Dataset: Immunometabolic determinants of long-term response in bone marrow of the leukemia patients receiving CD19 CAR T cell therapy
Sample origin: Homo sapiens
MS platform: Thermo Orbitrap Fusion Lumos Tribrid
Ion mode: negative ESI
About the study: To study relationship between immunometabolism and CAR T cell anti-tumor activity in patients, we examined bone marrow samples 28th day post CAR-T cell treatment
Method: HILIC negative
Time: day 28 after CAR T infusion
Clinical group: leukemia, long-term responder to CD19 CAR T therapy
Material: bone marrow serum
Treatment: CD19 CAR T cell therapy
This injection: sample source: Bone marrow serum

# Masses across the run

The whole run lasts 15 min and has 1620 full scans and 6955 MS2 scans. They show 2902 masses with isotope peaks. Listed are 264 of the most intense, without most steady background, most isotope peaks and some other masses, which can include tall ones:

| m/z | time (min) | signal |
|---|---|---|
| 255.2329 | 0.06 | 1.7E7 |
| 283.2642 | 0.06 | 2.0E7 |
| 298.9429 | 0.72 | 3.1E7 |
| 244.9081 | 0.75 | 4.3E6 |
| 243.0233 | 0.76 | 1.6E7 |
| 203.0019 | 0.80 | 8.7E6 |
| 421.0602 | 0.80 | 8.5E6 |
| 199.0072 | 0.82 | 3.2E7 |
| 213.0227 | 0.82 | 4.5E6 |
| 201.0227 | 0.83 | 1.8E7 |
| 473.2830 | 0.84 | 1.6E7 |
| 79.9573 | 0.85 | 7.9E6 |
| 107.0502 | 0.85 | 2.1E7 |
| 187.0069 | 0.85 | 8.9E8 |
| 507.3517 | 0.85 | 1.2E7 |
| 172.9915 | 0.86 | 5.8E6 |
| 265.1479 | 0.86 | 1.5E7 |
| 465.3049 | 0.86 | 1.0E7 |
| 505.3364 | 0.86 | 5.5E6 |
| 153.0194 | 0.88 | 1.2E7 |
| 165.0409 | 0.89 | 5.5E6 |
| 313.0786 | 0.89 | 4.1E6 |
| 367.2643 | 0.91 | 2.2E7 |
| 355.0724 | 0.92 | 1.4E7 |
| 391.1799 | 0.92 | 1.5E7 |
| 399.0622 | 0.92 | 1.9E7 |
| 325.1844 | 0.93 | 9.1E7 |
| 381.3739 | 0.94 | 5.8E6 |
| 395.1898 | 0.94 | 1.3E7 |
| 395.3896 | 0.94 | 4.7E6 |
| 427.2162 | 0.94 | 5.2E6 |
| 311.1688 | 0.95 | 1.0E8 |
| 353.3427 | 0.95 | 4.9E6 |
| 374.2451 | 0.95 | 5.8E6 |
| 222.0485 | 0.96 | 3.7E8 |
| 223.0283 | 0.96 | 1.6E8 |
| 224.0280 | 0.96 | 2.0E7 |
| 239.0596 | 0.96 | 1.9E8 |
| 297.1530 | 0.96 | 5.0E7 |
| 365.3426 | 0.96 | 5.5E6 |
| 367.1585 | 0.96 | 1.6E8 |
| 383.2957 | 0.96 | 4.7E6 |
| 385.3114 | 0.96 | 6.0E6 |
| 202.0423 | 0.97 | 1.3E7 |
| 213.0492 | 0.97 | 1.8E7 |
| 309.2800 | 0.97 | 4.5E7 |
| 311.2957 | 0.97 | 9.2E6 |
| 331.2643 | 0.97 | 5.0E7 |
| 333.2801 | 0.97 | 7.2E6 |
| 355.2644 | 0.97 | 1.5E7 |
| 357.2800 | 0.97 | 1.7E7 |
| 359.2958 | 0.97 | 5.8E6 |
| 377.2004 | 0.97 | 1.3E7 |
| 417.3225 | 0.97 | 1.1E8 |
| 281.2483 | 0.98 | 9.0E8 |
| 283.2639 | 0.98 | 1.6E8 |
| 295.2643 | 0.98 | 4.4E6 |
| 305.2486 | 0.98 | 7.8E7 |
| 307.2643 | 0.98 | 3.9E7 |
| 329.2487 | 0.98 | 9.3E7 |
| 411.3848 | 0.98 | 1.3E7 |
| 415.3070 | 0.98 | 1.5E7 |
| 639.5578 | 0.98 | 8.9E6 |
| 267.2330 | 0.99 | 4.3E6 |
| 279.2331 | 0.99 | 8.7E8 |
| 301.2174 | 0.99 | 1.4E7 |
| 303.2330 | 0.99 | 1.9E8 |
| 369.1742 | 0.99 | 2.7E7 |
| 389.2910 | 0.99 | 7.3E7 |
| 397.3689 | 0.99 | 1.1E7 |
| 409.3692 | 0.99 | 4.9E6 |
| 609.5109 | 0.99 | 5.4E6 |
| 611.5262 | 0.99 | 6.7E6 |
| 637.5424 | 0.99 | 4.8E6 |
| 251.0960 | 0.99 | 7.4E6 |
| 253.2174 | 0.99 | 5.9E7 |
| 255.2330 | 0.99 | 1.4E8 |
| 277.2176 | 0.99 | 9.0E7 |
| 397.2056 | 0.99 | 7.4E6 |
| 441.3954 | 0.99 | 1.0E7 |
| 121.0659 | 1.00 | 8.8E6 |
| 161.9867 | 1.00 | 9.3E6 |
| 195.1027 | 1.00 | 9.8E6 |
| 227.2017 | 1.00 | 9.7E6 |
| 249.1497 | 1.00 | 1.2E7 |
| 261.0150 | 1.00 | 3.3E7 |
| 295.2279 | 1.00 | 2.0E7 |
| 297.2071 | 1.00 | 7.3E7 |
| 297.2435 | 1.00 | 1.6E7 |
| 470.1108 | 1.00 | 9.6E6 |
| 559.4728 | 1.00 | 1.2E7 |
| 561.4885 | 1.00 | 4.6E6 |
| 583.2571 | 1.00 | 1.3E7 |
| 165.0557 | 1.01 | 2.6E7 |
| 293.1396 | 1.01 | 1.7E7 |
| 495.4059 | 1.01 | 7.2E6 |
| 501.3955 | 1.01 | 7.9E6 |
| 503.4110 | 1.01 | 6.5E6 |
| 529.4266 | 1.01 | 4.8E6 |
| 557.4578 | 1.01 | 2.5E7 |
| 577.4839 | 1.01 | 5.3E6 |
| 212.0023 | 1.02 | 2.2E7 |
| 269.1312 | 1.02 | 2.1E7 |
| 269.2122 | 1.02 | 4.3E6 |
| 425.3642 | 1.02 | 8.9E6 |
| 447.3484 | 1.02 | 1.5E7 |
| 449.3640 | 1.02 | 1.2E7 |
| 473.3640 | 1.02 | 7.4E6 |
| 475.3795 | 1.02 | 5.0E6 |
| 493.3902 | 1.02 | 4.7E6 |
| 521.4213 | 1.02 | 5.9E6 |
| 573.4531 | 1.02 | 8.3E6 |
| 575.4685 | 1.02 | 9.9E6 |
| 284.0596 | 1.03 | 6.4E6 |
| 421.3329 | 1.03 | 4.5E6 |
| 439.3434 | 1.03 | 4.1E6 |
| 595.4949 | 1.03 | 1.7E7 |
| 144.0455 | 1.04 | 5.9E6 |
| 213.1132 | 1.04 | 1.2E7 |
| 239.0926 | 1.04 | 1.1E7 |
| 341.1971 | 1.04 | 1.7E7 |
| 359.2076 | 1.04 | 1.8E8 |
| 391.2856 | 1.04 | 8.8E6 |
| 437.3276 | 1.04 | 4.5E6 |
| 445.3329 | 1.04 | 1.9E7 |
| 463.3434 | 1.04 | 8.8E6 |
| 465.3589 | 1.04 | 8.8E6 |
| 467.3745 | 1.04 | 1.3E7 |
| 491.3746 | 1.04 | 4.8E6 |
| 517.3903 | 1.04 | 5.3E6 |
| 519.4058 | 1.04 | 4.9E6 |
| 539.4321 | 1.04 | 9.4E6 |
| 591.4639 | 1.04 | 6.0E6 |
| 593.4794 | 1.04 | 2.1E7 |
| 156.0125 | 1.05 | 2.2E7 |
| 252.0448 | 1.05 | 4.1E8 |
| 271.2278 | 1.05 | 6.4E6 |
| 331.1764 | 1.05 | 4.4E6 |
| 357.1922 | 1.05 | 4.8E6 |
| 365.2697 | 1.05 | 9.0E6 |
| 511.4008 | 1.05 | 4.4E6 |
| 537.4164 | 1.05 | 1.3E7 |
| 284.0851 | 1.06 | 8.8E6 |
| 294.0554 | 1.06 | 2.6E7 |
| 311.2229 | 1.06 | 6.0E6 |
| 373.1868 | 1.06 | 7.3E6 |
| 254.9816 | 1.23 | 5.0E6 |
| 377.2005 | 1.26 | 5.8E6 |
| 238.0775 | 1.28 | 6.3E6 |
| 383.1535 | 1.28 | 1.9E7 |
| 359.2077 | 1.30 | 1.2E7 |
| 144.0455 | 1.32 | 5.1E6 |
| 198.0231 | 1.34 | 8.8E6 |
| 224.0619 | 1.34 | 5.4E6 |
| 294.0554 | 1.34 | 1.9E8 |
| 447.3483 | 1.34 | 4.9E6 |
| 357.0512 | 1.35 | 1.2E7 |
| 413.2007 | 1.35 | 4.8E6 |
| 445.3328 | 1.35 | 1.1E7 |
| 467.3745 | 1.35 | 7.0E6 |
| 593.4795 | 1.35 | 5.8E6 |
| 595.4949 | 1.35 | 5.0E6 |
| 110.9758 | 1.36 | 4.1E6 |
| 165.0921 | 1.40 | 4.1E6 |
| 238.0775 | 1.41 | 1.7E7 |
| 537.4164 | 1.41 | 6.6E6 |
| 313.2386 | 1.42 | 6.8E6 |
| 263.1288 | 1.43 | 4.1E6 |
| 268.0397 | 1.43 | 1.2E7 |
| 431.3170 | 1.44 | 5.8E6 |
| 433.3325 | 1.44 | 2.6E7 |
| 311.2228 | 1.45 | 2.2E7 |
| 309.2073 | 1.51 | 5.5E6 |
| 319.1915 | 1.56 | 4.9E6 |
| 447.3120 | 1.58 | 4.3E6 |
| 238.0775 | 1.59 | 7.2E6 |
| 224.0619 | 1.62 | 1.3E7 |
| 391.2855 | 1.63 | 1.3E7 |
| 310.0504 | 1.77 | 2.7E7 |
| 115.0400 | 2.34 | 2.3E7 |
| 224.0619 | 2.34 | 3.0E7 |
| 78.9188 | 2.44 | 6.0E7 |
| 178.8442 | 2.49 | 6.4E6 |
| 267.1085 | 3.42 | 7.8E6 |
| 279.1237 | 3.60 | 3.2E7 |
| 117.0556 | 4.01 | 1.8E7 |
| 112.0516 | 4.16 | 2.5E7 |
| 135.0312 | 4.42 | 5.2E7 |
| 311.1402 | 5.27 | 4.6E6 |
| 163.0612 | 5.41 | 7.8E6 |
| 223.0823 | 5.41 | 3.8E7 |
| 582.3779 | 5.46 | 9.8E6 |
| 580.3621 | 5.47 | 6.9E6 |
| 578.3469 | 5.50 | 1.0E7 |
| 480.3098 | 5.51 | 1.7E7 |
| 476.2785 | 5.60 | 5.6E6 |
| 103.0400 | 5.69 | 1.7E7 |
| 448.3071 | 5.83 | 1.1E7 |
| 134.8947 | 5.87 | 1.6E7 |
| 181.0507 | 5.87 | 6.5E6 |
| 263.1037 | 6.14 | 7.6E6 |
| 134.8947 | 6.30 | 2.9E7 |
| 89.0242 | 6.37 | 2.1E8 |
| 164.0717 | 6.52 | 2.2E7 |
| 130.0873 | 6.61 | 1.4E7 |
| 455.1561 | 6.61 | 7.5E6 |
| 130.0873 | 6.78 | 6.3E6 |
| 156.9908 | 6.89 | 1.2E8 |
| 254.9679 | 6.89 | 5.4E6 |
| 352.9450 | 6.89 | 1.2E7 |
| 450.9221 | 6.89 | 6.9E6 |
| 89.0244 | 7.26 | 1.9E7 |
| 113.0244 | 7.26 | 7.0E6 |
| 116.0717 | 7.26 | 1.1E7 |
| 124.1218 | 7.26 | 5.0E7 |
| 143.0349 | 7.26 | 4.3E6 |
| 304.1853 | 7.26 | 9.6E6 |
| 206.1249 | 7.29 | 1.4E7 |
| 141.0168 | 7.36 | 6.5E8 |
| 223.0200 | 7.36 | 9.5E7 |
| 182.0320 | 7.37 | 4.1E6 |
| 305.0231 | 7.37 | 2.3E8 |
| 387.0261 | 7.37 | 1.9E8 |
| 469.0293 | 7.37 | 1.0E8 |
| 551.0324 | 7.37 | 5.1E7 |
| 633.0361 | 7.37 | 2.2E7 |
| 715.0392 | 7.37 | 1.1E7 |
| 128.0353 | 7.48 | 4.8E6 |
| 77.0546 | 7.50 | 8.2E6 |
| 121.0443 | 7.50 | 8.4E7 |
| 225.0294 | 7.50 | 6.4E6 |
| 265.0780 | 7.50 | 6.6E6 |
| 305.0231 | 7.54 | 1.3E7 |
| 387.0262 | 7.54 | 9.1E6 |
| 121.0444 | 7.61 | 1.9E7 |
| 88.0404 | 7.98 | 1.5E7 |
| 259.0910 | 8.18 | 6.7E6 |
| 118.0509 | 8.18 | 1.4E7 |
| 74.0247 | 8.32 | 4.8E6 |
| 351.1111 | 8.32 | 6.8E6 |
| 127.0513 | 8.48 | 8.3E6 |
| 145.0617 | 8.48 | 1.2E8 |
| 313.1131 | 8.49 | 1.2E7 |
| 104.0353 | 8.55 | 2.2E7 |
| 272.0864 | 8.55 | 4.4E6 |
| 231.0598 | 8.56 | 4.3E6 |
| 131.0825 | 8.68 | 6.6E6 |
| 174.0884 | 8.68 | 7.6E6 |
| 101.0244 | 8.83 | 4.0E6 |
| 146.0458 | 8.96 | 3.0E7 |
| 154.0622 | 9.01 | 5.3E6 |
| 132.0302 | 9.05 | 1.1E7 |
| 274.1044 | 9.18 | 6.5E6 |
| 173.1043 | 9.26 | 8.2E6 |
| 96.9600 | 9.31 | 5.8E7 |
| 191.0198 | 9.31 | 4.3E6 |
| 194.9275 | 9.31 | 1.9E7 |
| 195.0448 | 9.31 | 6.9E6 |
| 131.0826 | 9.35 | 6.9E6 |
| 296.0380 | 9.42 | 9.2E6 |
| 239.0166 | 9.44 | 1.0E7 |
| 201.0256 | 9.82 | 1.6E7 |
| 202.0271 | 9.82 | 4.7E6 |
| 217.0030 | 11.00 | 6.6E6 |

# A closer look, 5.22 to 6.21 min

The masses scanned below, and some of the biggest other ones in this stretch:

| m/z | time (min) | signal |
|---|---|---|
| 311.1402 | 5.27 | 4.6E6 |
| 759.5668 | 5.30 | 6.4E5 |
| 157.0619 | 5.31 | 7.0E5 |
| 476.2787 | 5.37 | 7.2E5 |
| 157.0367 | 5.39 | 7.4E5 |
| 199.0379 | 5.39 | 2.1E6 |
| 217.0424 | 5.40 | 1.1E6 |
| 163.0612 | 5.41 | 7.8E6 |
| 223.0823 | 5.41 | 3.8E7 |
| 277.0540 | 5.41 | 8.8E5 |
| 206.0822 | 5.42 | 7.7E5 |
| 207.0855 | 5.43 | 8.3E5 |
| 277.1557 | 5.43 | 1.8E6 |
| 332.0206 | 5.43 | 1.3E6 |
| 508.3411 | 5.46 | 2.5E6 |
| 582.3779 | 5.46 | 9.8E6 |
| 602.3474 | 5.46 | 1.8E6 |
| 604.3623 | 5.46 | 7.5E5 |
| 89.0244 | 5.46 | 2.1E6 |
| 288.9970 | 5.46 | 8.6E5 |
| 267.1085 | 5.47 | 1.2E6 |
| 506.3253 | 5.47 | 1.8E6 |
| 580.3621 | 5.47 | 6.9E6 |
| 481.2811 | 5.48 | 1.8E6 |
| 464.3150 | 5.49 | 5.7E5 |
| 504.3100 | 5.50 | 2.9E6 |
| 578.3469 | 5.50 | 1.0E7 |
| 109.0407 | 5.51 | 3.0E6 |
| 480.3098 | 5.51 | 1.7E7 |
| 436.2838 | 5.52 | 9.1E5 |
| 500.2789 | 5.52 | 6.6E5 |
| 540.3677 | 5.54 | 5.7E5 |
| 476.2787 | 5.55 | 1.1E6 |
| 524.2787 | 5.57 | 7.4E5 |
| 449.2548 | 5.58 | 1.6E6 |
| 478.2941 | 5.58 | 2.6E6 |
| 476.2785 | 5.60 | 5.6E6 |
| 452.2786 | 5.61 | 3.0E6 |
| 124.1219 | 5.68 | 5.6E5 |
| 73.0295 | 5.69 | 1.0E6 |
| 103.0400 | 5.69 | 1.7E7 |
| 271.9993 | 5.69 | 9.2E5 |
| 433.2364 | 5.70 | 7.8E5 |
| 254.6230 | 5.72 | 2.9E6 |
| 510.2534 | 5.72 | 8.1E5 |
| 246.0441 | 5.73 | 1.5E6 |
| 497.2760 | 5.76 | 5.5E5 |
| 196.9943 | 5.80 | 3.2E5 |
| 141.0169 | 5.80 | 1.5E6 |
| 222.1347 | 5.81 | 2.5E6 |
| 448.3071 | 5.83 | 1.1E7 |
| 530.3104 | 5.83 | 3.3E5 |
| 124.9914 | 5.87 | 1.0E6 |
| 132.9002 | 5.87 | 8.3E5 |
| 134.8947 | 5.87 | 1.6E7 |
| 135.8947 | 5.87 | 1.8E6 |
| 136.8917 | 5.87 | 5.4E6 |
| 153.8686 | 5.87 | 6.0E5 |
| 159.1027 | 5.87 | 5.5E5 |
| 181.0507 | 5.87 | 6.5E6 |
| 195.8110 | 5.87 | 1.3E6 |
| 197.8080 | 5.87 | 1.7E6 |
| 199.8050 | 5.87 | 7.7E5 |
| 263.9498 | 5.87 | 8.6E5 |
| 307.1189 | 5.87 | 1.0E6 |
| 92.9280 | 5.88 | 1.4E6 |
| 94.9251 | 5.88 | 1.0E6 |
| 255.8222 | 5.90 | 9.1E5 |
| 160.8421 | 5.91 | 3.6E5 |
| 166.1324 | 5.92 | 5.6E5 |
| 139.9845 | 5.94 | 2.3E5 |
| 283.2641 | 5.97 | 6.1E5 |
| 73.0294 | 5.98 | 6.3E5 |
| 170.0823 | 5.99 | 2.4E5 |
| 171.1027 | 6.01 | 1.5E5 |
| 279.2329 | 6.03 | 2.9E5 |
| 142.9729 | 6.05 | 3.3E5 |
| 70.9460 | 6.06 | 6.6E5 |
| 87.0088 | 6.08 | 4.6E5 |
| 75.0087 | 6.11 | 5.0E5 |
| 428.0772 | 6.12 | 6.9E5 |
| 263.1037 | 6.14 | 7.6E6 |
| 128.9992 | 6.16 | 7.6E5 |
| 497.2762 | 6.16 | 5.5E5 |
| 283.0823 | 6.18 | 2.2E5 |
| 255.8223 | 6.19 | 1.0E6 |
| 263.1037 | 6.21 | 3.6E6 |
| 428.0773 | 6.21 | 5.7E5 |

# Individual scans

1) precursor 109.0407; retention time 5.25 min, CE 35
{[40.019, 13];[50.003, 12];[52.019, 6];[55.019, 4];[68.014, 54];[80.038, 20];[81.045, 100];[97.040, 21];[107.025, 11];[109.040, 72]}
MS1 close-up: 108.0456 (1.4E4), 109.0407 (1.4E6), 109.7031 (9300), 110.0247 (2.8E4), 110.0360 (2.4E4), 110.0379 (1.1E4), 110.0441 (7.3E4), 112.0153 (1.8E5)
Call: Peaks explained: 81.045 C4H5N2-, 68.014 C3H2NO-, 50.003 C3N-, 40.019 C2H2N-. Ion formula C5H5N2O-; adduct and structure open. Estimated probability 1.00.

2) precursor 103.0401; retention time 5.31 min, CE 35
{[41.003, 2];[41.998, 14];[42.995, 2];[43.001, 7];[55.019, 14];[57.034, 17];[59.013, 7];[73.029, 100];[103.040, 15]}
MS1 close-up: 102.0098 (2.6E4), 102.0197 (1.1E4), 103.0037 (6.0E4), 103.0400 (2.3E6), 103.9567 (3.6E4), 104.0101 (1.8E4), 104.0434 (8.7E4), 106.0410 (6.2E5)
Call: Assigned product ions: 73.029 C3H5O2-, 59.013 C2H3O2-, 57.034 C3H5O-, 55.019 C3H3O-. Ion formula C4H7O3-; adduct and structure open. Estimated probability 1.00.

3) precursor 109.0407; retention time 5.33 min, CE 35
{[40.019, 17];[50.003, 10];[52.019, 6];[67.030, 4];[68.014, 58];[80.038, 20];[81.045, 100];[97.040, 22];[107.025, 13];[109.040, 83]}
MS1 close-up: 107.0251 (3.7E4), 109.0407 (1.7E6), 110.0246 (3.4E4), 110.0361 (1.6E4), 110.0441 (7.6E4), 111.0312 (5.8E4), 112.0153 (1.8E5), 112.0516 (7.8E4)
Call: Peaks explained: 81.045 C4H5N2-, 68.014 C3H2NO-, 50.003 C3N-, 40.019 C2H2N-. Ion formula C5H5N2O-; adduct and structure open. Estimated probability 1.00.

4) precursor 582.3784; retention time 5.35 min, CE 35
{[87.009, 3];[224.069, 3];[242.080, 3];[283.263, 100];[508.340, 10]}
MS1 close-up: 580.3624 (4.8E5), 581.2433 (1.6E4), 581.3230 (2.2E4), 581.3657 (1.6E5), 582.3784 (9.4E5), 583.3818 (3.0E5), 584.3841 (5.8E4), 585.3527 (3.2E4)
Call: Fragments: 283.263 C18H35O2-, 242.080 C7H17NO6P-, 224.069 C7H15NO5P-. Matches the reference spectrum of LPC 18:0: C26H54NO7P, ion [M+CH3COO]-.

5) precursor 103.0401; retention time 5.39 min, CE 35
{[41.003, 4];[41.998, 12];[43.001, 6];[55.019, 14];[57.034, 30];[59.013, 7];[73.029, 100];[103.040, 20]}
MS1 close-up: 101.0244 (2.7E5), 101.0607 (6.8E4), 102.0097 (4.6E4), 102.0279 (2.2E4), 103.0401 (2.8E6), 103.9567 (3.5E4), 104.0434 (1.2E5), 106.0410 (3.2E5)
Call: Assigned product ions: 73.029 C3H5O2-, 57.034 C3H5O-, 55.019 C3H3O-. Ion formula C4H7O3-; adduct and structure open. Estimated probability 1.00.

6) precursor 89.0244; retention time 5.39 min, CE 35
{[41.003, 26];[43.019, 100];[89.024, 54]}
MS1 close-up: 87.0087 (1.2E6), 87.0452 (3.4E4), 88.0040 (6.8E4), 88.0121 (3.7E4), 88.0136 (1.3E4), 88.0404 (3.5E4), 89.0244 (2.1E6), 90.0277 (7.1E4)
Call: Peaks explained: 43.019 C2H3O-, 41.003 C2HO-. Ion formula C3H5O3-; adduct and structure open. May be an in-source fragment. Estimated probability 1.00.

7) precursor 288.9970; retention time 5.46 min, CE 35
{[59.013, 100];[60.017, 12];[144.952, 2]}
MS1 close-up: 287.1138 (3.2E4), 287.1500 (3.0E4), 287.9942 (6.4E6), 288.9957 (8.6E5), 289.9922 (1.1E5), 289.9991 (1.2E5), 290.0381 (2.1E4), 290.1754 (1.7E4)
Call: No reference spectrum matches. Tentative formulas, best first: C6H10O11P-, score 0.63. Top candidate: [M-H]- of C6H11O11P. Fragments with one fitting formula: 59.013 C2H3O2-.

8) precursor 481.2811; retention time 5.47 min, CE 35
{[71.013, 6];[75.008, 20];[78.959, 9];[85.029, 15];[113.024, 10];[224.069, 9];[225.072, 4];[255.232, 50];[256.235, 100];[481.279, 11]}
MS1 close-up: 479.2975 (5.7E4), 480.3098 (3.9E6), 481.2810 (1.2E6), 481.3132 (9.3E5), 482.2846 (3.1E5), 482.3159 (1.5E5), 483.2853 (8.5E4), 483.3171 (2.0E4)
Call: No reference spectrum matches. Formula: undetermined. Fragments with one fitting formula: 113.024 C5H5O3-, 85.029 C4H5O2-, 75.008 C2H3O3-, 71.013 C3H3O2-.

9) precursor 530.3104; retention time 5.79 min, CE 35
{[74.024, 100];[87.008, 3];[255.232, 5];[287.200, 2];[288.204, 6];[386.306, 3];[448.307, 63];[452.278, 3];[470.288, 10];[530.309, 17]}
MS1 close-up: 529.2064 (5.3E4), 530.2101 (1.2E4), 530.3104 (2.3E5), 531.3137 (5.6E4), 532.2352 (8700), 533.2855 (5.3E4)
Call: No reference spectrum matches. Formula: undetermined. Losses from the precursor: C2H4O2 to 470.288. Fragments with one fitting formula: 74.024 C2H4NO2-.

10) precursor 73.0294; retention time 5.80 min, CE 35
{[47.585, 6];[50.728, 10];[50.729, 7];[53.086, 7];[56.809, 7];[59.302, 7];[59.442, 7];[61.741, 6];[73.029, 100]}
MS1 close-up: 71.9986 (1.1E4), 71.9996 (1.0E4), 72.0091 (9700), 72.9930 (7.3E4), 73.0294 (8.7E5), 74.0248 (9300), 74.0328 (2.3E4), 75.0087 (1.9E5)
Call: Ion formula C3H5O2-; adduct and structure open. A better scan would help confirm this.

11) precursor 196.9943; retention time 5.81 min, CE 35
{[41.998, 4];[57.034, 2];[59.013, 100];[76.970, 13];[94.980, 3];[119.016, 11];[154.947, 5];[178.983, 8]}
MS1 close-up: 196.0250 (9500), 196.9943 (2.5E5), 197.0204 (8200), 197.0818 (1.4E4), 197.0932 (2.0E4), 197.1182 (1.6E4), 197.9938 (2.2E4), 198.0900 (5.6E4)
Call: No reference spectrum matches. Tentative formulas, best first: C5H9O4S2-, score 0.61. Top candidate: [M-H]- of C5H10O4S2. If C5H9O4S2-: fragments: 178.983 C5H7O3S2-, 119.016 C4H7O2S-, 76.970 CHO2S-, 59.013 C2H3O2-.

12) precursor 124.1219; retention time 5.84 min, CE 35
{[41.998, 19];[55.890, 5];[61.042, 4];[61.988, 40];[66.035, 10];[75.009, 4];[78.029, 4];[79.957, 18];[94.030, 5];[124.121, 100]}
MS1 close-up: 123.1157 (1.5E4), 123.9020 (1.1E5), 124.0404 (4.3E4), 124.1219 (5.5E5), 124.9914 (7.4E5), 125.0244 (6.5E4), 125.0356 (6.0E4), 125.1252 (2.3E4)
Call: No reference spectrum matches. Formula: undetermined.

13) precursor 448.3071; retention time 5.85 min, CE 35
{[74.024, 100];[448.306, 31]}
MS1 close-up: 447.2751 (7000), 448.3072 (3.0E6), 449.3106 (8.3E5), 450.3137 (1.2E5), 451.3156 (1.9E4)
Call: Likely Glycoursodeoxycholic acid, CC(CCC(=O)NCC(=O)O)C1CCC2C3C(O)CC4CC(O)CCC4(C)C3CCC12C or a close isomer (C26H43NO5, [M-H]-). Estimated probability 0.84. Class: Steroids and steroid derivatives.

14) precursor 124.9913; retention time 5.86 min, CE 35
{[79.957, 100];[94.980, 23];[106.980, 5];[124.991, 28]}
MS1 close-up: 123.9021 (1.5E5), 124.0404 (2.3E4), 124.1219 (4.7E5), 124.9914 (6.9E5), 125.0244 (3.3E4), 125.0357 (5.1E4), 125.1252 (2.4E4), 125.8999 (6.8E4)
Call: Peaks explained: 106.980 C2H3O3S-, 94.980 CH3O3S-. Likely Isethionic acid, O=S(=O)(O)CCO (C2H6O4S, [M-H]-). Estimated probability 0.89. Class: Organic sulfonic acids and derivatives.
Ranked candidates for C2H6O4S [M-H]-:
Isethionic acid, O=S(=O)(O)CCO: 0.89
something else: 0.11

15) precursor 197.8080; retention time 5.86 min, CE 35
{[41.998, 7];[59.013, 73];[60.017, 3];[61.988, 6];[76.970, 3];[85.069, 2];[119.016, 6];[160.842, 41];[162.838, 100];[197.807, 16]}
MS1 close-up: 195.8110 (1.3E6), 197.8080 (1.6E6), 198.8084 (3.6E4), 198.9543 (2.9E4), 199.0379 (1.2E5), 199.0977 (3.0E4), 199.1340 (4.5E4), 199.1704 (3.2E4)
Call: Reads as inorganic or metal-containing ion. Estimated probability 0.80.

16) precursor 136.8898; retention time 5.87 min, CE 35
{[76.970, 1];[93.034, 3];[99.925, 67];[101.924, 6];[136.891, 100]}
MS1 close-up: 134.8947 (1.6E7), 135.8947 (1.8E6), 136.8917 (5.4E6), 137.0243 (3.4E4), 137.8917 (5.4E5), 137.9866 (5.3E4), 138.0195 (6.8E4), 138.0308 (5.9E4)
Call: Reads as inorganic or metal-containing ion. Estimated probability 0.80.

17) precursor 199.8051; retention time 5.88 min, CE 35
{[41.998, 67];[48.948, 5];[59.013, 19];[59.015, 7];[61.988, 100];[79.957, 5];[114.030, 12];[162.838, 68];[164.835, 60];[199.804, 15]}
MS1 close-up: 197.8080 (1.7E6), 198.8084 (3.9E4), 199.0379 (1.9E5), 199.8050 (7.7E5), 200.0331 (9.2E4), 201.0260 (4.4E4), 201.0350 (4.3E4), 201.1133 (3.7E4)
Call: Reads as inorganic or metal-containing ion. Estimated probability 0.80.

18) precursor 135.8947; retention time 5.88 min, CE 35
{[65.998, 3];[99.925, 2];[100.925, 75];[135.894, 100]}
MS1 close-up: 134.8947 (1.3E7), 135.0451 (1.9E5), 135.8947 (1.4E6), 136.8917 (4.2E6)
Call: Reads as inorganic or metal-containing ion. Estimated probability 0.80.

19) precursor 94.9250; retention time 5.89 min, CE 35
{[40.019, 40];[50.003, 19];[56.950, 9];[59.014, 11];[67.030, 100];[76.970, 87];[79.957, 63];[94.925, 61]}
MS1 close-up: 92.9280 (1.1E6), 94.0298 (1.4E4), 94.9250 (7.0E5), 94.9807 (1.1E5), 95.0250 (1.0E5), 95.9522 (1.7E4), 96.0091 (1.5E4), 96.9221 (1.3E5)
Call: Reads as inorganic or metal-containing ion. Estimated probability 0.80.

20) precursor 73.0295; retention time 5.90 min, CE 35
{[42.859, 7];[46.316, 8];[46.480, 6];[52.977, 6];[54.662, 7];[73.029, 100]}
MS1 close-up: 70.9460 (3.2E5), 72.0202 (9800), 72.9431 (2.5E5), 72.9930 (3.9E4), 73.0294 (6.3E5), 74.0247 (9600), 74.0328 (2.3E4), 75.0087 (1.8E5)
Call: Ion formula C3H5O2-; adduct and structure open. A better scan would help confirm this.

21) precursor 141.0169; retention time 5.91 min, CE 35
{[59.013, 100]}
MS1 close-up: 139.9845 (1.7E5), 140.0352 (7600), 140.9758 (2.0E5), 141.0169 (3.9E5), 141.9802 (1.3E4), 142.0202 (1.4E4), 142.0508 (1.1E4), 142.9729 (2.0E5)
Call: Ion formula C4H6NaO4-; adduct and structure open. Another ion of the same compound would help confirm this. Estimated probability 0.91.

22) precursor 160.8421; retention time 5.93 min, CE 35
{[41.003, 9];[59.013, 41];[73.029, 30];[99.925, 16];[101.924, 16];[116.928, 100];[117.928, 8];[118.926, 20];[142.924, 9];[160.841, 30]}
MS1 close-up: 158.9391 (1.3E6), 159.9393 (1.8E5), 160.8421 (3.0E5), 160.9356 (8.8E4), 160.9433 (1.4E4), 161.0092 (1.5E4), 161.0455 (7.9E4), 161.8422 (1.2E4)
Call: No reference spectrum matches. Formula: undetermined.

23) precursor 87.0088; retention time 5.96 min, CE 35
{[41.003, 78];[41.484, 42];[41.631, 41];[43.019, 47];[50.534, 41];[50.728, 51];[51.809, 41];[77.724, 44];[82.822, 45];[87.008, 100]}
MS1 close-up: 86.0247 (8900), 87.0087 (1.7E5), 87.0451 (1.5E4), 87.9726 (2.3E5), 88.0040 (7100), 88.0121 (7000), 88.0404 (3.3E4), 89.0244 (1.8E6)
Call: Fragments: 43.019 C2H3O-, 41.003 C2HO-. Ion formula C3H3O3-; adduct and structure open. Some main peaks are unassigned, so the spectrum may be mixed.

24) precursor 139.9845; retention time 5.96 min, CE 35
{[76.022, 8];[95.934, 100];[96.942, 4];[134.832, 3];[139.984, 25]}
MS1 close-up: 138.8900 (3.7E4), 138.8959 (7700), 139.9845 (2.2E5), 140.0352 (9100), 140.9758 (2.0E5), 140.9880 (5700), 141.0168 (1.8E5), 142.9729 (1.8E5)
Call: Tentatively [hydroxysulfonothioyl(methyl)amino]methane, CN(C)S(=O)(O)=S (C2H7NO2S2, [M-H]-). Estimated probability 0.51.
Ranked candidates for C2H7NO2S2 [M-H]-:
[hydroxysulfonothioyl(methyl)amino]methane, CN(C)S(=O)(O)=S: 0.51
Thiotaurine, NCCS(=O)(O)=S: 0.12
(hydroxysulfonothioylamino)ethane, CCNS(=O)(O)=S: 0.04
something else: 0.33

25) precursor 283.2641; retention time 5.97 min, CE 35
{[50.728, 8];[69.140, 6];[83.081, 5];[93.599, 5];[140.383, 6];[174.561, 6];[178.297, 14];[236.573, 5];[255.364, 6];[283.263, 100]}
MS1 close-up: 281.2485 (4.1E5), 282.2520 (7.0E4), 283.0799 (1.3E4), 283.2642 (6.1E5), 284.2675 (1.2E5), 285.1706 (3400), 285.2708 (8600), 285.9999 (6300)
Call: Tentative composition C18H35O2-. A better scan would help confirm this.

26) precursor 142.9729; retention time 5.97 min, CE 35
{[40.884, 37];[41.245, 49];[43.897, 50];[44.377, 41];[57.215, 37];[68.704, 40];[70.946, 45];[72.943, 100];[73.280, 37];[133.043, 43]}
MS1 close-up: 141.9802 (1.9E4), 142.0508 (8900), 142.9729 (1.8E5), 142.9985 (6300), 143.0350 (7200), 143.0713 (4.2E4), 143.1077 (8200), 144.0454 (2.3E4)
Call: Reads as inorganic or metal-containing ion. A better scan would help confirm this. Estimated probability 0.77.

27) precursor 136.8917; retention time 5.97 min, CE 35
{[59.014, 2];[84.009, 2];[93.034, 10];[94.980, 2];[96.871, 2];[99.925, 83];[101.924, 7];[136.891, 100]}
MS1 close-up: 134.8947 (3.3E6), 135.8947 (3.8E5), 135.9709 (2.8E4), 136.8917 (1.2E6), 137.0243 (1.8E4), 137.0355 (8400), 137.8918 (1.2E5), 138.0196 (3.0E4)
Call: Reads as inorganic or metal-containing ion. Estimated probability 0.80.

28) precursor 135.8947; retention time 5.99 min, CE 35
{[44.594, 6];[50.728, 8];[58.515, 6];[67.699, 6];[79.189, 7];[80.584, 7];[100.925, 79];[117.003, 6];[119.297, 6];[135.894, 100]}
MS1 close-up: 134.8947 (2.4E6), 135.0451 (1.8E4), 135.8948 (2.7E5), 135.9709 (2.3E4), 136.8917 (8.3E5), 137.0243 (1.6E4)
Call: Reads as inorganic or metal-containing ion. A better scan would help confirm this. Estimated probability 0.78.

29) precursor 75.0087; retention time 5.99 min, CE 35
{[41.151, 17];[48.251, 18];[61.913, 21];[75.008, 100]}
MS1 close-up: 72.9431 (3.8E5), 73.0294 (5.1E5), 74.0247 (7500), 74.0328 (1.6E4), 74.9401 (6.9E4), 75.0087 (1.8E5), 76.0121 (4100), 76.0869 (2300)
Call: Ion formula C2H3O3-; adduct and structure open. A better scan would help confirm this.

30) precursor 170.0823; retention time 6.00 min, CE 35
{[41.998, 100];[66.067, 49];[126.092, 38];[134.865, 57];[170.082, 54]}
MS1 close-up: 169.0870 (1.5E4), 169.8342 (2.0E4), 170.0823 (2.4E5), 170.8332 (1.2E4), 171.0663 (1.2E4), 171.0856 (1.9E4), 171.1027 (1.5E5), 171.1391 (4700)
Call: Peaks explained: 126.092 C7H12NO-, 41.998 CNO-. C8H12NO3-; most likely C8H13NO3 as [M-H]-. No structure assigned. Estimated probability 0.78.
Ranked candidates for C8H13NO3 [M-H]-:
2-hexenoylglycine, CCCC=CC(=O)C(N)C(=O)O: 0.15
2-oxo-4-propylpyrrolidine-3-carboxylic acid, CCCC1CNC(=O)C1C(=O)O: 0.04
2-oxo-4-propan-2-ylpyrrolidine-3-carboxylic acid, CC(C)C1CNC(=O)C1C(=O)O: 0.04
something else: 0.77

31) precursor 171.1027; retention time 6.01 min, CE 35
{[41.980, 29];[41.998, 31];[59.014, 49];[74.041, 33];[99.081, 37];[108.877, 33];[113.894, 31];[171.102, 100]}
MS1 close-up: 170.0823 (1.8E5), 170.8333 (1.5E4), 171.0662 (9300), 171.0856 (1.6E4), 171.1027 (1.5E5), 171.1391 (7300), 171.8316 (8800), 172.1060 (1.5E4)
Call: Tentative composition C9H15O3-.

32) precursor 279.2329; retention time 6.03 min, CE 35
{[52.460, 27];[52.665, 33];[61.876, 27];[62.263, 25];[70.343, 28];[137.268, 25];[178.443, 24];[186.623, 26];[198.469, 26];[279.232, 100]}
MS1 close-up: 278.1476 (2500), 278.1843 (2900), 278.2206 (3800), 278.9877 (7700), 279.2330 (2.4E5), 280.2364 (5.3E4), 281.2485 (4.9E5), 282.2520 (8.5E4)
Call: Tentative composition C18H31O2-. A better scan would help confirm this. Some main peaks are unassigned, so the spectrum may be mixed.

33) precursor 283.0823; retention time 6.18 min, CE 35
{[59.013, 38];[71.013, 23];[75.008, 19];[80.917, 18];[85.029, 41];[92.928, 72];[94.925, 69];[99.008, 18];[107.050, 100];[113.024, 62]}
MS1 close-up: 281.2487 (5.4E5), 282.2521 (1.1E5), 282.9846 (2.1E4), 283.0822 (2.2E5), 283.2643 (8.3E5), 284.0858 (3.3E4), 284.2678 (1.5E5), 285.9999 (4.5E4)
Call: Fragments: 113.024 C5H5O3-, 107.050 C7H7O-, 85.029 C4H5O2-, 75.008 C2H3O3-, 71.013 C3H3O2-, 59.013 C2H3O2-. Likely P-cresol glucuronide, Cc1ccc(OC2OC(C(=O)O)C(O)C(O)C2O)cc1 or a close isomer (C13H16O7, [M-H]-). Estimated probability 0.74. The spectrum may be mixed.
Ranked candidates for C13H16O7 [M-H]-:
P-cresol glucuronide, Cc1ccc(OC2OC(C(=O)O)C(O)C(O)C2O)cc1: 0.17
3,4,5-trihydroxy-6-(3-methylphenoxy)oxane-2-carboxylic acid, Cc1cccc(OC2OC(C(=O)O)C(O)C(O)C2O)c1 (in silico): 0.05
something else: 0.78

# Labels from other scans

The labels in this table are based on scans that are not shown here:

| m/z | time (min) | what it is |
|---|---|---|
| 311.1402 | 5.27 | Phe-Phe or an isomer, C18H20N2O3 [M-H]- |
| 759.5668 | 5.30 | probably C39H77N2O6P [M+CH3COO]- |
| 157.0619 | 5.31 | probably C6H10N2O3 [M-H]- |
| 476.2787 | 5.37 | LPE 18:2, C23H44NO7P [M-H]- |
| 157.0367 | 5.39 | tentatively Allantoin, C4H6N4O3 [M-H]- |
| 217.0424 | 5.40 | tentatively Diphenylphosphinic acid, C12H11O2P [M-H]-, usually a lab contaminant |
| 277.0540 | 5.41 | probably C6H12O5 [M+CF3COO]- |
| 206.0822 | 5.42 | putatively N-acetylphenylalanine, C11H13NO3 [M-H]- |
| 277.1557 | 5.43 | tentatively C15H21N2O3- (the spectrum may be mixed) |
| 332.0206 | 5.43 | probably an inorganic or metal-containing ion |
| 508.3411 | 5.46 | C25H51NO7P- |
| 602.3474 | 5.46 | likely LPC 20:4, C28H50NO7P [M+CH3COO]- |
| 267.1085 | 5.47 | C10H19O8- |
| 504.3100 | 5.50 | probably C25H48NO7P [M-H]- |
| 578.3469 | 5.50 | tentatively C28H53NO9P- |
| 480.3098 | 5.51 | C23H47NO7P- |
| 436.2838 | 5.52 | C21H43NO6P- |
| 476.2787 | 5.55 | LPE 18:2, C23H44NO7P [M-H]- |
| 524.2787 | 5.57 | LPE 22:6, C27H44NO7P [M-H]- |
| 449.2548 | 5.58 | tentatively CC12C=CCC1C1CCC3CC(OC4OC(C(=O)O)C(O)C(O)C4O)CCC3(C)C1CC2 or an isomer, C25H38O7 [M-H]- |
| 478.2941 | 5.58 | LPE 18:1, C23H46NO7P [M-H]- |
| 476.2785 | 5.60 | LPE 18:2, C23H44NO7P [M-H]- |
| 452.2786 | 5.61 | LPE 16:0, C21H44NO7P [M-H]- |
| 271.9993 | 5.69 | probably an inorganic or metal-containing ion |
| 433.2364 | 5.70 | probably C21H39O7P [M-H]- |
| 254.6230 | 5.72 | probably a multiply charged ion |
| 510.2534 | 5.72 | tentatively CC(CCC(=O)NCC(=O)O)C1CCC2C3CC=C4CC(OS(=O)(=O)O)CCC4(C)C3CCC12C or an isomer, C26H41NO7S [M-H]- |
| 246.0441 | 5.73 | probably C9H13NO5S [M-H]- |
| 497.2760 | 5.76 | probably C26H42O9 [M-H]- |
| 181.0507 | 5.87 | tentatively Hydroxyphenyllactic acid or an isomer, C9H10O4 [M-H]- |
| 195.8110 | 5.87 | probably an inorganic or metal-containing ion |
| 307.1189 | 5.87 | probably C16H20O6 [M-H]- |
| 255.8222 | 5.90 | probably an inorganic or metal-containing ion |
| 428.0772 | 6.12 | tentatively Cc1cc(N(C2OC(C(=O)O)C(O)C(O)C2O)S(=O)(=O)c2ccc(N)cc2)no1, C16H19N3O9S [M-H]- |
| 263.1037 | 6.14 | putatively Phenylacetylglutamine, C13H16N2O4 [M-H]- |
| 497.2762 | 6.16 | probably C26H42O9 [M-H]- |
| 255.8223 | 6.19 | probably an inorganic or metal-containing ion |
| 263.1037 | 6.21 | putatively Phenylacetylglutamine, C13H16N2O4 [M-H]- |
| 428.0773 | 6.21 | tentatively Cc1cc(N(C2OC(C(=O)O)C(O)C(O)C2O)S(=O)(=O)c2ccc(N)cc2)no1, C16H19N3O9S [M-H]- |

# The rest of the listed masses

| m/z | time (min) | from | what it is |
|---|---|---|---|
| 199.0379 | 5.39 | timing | probably [M+Cl]- of the molecule that gives 277.0540 (C6H12O5) |
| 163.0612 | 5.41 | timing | probably [M-H]- of the molecule that gives 277.0540 (C6H12O5) |
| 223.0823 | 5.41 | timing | probably [M+CH3COO]- of the molecule that gives 277.0540 (C6H12O5) |
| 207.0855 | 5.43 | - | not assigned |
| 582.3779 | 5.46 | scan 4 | putatively LPC 18:0, C26H54NO7P [M+CH3COO]- |
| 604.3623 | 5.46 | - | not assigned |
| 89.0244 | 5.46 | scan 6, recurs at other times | C3H5O3- (perhaps background, or a peak's tail) |
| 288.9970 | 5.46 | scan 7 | not assigned |
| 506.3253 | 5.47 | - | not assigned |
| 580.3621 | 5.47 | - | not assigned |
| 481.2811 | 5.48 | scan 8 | not assigned |
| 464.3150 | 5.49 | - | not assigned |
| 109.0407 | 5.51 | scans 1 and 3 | C5H5N2O- |
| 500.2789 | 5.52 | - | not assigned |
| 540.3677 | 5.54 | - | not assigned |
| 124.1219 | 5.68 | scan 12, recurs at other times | not assigned (perhaps background, or a peak's tail) |
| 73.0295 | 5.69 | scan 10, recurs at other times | probably C3H5O2- (perhaps background, or a peak's tail) |
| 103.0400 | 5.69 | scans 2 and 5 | C4H7O3- |
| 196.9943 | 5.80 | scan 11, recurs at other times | not assigned (perhaps background, or a peak's tail) |
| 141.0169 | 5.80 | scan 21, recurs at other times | probably C4H6NaO4- (perhaps background, or a peak's tail) |
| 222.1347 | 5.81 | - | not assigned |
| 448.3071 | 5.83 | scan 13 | likely Glycoursodeoxycholic acid or an isomer, C26H43NO5 [M-H]- |
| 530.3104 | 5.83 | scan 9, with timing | probably [M-H+CH3COONa]- of the molecule that gives 448.3071 (likely Glycoursodeoxycholic acid or an isomer) |
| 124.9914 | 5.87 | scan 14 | likely Isethionic acid, C2H6O4S [M-H]- |
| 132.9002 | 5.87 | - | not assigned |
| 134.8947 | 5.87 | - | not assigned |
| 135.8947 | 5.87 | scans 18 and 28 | probably an inorganic or metal-containing ion |
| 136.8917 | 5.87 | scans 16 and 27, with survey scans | probably an isotope peak of 134.8947 |
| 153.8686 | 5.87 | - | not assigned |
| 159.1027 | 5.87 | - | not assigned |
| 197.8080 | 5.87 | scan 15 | probably an inorganic or metal-containing ion |
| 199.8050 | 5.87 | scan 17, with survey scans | probably an isotope peak of 197.8080 |
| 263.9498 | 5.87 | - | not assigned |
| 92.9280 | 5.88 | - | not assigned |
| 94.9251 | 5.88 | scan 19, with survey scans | probably an isotope peak of 92.9280 |
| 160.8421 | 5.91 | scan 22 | not assigned |
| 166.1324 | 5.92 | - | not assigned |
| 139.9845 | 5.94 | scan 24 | tentatively [hydroxysulfonothioyl(methyl)amino]methane, C2H7NO2S2 [M-H]- |
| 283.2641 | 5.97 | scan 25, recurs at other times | tentatively C18H35O2- (perhaps background, or a peak's tail) |
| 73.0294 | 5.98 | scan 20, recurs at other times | probably C3H5O2- (perhaps background, or a peak's tail) |
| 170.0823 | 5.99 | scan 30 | probably C8H13NO3 [M-H]- |
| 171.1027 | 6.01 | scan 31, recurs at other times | tentatively C9H15O3- (perhaps background, or a peak's tail) |
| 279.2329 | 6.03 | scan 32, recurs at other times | tentatively C18H31O2- (the spectrum may be mixed) (perhaps background, or a peak's tail) |
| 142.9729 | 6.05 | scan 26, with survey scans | probably an isotope peak of 140.9758 |
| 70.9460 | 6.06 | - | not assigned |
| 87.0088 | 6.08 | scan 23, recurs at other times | probably C3H3O3- (the spectrum may be mixed) (perhaps background, or a peak's tail) |
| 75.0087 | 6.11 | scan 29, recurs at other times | probably C2H3O3- (perhaps background, or a peak's tail) |
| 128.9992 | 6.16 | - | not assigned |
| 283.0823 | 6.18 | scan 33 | likely P-cresol glucuronide or an isomer, C13H16O7 [M-H]- (the spectrum may be mixed) |

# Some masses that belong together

- At 5.41 min, 4 masses probably come from one molecule, C6H12O5: 277.0540 [M+CF3COO]-, 163.0612 [M-H]-, 223.0823 [M+CH3COO]- and 199.0379 [M+Cl]-.
- At 5.83 min, 2 masses probably come from one molecule, likely Glycoursodeoxycholic acid or an isomer (C26H43NO5): 448.3071 [M-H]- and 530.3104 [M-H+CH3COONa]-.